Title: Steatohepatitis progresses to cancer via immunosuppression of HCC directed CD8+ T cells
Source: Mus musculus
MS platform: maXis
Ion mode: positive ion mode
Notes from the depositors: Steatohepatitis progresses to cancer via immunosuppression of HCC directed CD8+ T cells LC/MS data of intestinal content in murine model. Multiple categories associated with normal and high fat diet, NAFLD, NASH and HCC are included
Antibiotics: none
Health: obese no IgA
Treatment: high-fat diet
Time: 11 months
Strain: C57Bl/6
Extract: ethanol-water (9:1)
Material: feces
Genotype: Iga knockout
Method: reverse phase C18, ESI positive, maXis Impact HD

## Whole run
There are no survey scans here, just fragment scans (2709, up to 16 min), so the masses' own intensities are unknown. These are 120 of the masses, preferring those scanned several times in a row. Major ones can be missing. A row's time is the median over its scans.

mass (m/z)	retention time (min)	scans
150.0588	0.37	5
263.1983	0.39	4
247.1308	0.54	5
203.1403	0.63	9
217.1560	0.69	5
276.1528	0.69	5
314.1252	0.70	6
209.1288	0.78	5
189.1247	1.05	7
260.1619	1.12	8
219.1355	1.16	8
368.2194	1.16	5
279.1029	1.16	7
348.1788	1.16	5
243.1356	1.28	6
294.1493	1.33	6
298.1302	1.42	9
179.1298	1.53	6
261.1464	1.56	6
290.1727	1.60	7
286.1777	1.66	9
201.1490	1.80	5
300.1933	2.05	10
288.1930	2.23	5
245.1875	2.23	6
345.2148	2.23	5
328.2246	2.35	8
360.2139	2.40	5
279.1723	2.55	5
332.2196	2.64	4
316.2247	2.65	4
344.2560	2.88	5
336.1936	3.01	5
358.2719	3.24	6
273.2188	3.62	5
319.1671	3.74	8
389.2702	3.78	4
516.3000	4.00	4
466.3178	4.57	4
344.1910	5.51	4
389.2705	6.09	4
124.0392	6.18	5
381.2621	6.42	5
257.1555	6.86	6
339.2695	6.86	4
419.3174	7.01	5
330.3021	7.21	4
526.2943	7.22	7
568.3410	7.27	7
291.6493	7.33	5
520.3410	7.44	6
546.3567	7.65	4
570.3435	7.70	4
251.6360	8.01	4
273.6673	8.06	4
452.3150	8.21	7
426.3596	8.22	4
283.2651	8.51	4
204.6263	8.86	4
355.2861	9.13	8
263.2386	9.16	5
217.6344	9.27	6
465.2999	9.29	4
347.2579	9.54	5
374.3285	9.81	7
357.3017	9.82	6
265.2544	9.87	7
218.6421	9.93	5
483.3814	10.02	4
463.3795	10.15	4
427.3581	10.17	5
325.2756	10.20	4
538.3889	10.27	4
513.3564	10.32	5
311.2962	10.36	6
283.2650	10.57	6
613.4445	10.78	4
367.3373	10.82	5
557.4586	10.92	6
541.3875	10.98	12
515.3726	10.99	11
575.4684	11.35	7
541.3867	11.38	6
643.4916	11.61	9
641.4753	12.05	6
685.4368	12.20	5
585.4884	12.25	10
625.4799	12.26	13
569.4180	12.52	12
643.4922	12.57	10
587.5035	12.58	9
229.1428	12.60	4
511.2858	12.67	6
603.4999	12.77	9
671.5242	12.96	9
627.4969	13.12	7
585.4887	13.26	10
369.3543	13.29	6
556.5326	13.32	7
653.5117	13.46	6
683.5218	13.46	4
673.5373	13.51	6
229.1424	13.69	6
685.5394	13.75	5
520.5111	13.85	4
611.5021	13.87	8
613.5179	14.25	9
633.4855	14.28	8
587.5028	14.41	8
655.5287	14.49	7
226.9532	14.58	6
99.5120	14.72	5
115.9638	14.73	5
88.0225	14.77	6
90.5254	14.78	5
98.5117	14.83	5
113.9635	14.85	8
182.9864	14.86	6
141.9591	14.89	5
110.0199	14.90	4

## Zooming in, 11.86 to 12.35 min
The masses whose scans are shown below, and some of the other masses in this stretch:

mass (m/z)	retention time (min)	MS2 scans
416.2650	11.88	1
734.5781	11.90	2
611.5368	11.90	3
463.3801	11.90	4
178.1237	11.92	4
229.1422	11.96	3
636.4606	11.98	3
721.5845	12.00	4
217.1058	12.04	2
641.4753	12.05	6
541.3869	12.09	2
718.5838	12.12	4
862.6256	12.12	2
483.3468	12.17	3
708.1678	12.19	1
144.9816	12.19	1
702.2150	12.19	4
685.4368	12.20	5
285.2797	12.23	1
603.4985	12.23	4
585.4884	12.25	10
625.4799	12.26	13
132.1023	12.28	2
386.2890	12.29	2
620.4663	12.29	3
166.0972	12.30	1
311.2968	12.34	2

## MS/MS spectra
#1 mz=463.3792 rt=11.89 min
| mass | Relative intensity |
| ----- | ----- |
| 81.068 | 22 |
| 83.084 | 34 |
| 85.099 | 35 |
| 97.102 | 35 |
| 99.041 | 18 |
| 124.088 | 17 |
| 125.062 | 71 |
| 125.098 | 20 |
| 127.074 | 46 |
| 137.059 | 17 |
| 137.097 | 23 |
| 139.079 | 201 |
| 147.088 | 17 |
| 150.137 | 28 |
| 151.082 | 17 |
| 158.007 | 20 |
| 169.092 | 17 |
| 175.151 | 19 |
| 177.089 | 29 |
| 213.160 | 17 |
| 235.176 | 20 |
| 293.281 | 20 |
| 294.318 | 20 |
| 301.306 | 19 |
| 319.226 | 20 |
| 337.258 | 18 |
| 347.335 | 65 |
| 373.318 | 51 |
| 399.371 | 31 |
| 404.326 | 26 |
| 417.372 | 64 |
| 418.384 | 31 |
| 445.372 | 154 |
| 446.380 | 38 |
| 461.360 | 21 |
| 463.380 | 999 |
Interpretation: Best ion formula, uncertain: C29H51O4+. A better scan would help confirm this.

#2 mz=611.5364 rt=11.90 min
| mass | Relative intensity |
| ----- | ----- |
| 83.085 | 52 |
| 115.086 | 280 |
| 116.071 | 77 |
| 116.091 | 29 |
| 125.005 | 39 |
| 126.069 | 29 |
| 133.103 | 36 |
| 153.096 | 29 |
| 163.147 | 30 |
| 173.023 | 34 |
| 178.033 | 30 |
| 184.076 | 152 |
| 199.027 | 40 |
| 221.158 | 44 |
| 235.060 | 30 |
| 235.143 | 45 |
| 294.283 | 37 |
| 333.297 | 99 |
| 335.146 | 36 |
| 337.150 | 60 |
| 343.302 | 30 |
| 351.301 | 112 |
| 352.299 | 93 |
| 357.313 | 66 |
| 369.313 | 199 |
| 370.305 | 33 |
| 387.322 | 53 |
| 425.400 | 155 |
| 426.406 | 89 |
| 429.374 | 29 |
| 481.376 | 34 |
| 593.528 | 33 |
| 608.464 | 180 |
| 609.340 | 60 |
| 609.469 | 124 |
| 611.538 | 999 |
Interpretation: Small ions: 116.071 C5H10NO2+, 115.086 C5H11N2O+, 83.085 C6H11+.

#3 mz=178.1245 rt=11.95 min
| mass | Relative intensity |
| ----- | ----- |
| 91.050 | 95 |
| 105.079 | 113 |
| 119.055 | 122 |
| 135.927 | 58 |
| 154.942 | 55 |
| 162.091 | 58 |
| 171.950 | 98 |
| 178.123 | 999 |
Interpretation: Best ion formula, uncertain: C11H16NO+. A better scan would help confirm this.

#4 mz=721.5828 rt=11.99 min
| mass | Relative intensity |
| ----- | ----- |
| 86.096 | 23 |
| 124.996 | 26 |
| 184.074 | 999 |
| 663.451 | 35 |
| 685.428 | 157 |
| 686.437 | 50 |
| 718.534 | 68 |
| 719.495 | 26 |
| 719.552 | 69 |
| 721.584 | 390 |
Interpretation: Ion C39H82N2O7P+, likely [M+H]+ of C39H81N2O7P; structure open. A better scan would help confirm this.
Annotated peaks: m/z 184.074 C5H15NO4P+; m/z 721.584 C39H82N2O7P+ precursor

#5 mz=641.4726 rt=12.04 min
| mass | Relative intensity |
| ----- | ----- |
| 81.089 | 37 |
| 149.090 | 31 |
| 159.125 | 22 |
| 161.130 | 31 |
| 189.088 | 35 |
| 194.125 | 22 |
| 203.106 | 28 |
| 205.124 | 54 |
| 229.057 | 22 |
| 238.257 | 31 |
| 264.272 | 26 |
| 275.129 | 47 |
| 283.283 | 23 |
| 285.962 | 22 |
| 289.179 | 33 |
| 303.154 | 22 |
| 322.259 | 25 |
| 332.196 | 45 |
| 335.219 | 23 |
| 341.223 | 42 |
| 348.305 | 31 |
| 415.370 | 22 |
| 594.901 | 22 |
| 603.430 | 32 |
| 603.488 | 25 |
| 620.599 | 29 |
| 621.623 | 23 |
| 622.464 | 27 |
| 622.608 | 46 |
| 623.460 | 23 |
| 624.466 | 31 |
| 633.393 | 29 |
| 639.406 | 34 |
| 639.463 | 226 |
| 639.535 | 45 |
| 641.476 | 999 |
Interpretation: Mass differences fit H2O to 623.460. Tentative formulas, best first: C35H65N2O8+ 0.28.

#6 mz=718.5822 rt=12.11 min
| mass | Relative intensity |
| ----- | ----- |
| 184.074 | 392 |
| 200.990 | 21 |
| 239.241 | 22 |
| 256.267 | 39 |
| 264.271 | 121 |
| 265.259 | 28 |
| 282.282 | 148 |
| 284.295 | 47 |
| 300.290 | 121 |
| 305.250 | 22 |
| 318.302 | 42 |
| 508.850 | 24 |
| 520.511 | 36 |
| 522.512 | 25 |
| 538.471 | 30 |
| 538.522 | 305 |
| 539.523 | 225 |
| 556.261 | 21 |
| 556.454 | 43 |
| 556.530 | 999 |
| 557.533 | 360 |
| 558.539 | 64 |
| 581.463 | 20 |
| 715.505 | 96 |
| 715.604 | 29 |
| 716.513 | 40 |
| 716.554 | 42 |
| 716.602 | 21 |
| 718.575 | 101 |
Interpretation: Mass differences fit C6H10O5 to 556.530. Tentative formulas, best first: C40H81NO7P+ 0.20.

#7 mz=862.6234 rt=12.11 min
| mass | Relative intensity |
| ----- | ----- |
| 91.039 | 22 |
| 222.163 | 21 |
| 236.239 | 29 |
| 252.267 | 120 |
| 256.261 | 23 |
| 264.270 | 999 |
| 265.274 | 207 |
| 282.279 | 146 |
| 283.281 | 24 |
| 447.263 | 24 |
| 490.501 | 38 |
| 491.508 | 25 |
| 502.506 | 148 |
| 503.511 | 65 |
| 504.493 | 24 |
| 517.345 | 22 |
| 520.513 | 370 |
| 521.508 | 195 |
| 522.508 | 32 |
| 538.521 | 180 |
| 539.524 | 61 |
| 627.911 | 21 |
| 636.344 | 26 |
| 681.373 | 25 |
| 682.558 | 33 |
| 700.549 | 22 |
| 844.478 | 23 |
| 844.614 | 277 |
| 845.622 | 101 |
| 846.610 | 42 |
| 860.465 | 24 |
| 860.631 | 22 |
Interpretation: A weak lead: Hex2Cer 34:1;O2, C46H87NO13, [M+H]+.
Annotated peaks: m/z 264.270 C18H34N+; m/z 282.279 C18H36NO+; m/z 538.521 C34H68NO3+; m/z 844.614 C46H86NO12+ loss of H2O; m/z 845.622 C46H87NO12+•

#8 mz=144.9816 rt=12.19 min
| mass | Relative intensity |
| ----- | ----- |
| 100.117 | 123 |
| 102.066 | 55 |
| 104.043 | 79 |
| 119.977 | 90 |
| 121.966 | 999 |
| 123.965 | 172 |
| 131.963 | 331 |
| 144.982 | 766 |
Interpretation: Likely inorganic or metal-containing ion.

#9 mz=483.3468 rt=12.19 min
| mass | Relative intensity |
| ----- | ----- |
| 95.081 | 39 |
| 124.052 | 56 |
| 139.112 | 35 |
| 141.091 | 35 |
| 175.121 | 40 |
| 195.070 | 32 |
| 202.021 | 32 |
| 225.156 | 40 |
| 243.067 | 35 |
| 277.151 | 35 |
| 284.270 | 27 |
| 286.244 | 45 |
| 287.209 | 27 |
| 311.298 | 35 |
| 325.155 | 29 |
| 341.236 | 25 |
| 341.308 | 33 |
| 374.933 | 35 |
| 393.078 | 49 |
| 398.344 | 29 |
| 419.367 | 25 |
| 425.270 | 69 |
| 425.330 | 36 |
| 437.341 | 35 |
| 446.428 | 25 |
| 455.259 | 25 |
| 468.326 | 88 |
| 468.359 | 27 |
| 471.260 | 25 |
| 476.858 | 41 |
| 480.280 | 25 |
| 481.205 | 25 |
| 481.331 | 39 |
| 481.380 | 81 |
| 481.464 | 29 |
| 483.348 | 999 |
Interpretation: Best ion formula, uncertain: C31H47O4+. A better scan would help confirm this.

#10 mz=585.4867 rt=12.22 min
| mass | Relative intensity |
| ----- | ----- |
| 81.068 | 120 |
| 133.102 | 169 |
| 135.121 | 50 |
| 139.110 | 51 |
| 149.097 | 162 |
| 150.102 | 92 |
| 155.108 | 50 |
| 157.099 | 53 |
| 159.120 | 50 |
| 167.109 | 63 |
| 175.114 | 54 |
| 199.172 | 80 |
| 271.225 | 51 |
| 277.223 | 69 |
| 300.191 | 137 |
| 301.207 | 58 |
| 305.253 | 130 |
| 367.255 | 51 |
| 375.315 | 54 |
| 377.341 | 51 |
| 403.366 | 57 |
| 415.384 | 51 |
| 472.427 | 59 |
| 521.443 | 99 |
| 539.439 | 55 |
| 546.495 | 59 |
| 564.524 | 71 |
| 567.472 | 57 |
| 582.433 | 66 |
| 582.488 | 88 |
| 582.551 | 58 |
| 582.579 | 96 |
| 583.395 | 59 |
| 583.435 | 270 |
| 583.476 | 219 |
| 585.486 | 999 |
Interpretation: Composition C38H65O4+; not identified further. A better scan would help confirm this.

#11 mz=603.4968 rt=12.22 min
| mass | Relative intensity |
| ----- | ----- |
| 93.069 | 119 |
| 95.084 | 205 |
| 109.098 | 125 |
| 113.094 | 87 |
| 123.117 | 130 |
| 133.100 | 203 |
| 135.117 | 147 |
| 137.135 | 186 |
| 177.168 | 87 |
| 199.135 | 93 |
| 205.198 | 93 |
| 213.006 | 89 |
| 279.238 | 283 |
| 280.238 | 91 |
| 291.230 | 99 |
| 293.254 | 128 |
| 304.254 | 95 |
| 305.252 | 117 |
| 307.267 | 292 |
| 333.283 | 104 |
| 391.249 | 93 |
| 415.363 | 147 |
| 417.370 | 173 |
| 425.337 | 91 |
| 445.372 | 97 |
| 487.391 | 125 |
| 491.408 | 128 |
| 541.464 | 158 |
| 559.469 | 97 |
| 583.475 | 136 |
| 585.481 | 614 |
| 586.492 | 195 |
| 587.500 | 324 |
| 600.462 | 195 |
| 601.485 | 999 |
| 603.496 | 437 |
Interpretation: Composition C38H67O5+; not identified further. A better scan would help confirm this.

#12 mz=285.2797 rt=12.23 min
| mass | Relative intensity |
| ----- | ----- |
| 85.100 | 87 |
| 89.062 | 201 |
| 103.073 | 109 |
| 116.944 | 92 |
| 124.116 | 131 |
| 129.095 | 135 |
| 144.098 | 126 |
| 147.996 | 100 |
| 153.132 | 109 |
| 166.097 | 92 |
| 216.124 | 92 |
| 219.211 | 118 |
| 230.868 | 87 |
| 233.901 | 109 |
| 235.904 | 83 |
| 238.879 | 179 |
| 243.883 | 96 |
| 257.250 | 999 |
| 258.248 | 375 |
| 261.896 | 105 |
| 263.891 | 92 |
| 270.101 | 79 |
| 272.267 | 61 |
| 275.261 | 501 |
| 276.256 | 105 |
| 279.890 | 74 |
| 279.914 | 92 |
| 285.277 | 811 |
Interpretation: Composition C18H37O2+; not identified further. Some main peaks are unassigned, so the spectrum may be mixed.

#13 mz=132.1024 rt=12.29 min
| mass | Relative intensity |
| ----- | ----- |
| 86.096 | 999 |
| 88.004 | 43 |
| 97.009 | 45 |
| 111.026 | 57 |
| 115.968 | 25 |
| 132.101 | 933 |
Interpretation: Tentatively Leucine, CC(C)CC(N)C(=O)O or a related isomer (C6H13NO2, [M+H]+). A better scan would help confirm this.
Annotated peaks: m/z 86.096 C5H12N+ loss of CH2O2; m/z 132.101 C6H14NO2+ precursor

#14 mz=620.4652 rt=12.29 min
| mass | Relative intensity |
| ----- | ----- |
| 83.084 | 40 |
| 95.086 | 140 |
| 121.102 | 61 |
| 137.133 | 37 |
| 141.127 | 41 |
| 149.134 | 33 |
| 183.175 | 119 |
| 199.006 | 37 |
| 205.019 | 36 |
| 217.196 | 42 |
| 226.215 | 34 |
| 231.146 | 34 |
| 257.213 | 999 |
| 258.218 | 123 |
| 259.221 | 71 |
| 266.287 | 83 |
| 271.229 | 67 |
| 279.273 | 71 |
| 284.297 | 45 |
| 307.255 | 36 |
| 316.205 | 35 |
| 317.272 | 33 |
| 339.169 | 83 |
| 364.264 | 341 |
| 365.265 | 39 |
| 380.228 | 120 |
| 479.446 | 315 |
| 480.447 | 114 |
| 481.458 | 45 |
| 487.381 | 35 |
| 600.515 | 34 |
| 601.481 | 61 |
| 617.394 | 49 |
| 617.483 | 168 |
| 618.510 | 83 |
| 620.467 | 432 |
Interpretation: A weak lead: PE O-28:1, C33H66NO7P, [M+H]+.
Annotated peaks: m/z 95.086 C7H11+; m/z 121.102 C9H13+; m/z 141.127 C9H17O+; m/z 183.175 C12H23O+; m/z 217.196 C16H25+; m/z 284.297 C18H38NO+; m/z 364.264 C18H39NO4P+; m/z 479.446 C31H59O3+ loss of C2H8NO4P; m/z 620.467 C33H67NO7P+ precursor

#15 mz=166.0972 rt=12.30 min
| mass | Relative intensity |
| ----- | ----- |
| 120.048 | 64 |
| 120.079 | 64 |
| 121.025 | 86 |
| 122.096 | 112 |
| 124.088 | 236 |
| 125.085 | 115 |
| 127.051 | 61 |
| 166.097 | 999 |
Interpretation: Best ion formula, uncertain: C8H12N3O+. A better scan would help confirm this.

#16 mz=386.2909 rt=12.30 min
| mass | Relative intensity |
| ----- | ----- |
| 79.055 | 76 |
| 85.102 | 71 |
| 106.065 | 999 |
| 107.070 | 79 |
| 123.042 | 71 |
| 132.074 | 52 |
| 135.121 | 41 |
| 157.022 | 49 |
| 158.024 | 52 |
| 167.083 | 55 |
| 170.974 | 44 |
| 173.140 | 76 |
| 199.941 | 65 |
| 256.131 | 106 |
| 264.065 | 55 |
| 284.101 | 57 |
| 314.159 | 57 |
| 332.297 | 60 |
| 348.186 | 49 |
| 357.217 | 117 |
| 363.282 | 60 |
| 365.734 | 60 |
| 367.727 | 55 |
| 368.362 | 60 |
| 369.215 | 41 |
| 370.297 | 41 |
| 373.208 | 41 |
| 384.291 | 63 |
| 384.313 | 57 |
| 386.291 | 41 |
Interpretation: Small ions: 85.102 C6H13+, 79.055 C6H7+.

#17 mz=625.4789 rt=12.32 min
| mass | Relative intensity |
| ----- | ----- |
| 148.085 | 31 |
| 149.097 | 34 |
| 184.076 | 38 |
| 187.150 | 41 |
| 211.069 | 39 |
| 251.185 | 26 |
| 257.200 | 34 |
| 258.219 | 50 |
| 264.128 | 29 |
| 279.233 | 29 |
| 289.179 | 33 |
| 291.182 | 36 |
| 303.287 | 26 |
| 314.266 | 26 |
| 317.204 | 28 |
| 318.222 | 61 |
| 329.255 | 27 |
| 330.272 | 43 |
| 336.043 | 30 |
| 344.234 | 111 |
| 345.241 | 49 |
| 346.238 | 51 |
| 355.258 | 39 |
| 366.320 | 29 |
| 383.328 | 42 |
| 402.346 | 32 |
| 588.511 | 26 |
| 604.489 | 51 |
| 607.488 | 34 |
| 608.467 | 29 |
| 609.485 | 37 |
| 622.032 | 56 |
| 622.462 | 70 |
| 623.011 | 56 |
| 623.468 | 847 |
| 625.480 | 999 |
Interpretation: Best ion formula, uncertain: C38H66NaO5+. This ion alone may not settle the call.

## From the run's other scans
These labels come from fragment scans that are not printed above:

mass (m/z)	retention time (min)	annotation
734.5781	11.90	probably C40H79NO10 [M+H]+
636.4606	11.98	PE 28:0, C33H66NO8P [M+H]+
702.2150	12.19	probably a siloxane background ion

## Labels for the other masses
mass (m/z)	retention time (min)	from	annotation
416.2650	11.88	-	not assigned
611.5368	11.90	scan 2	not assigned
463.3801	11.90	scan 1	tentatively C29H51O4+
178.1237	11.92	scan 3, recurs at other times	tentatively C11H16NO+ (perhaps background, or a peak's tail)
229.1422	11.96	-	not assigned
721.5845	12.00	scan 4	probably C39H81N2O7P [M+H]+
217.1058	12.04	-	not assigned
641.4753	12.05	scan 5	not assigned
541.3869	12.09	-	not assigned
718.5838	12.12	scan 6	not assigned
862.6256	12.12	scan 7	tentatively Hex2Cer 34:1;O2, C46H87NO13 [M+H]+
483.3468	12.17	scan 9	tentatively C31H47O4+
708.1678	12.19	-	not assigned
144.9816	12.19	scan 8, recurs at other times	probably an inorganic or metal-containing ion (perhaps background, or a peak's tail)
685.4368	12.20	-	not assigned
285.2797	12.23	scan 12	probably C18H37O2+ (the spectrum may be mixed)
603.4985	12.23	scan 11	probably C38H67O5+
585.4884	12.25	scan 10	probably C38H65O4+
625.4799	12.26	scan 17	tentatively C38H66NaO5+
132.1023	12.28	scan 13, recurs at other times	tentatively Leucine or an isomer, C6H13NO2 [M+H]+ (perhaps background, or a peak's tail)
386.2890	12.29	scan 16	not assigned
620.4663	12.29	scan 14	tentatively PE O-28:1, C33H66NO7P [M+H]+
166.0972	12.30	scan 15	tentatively C8H12N3O+
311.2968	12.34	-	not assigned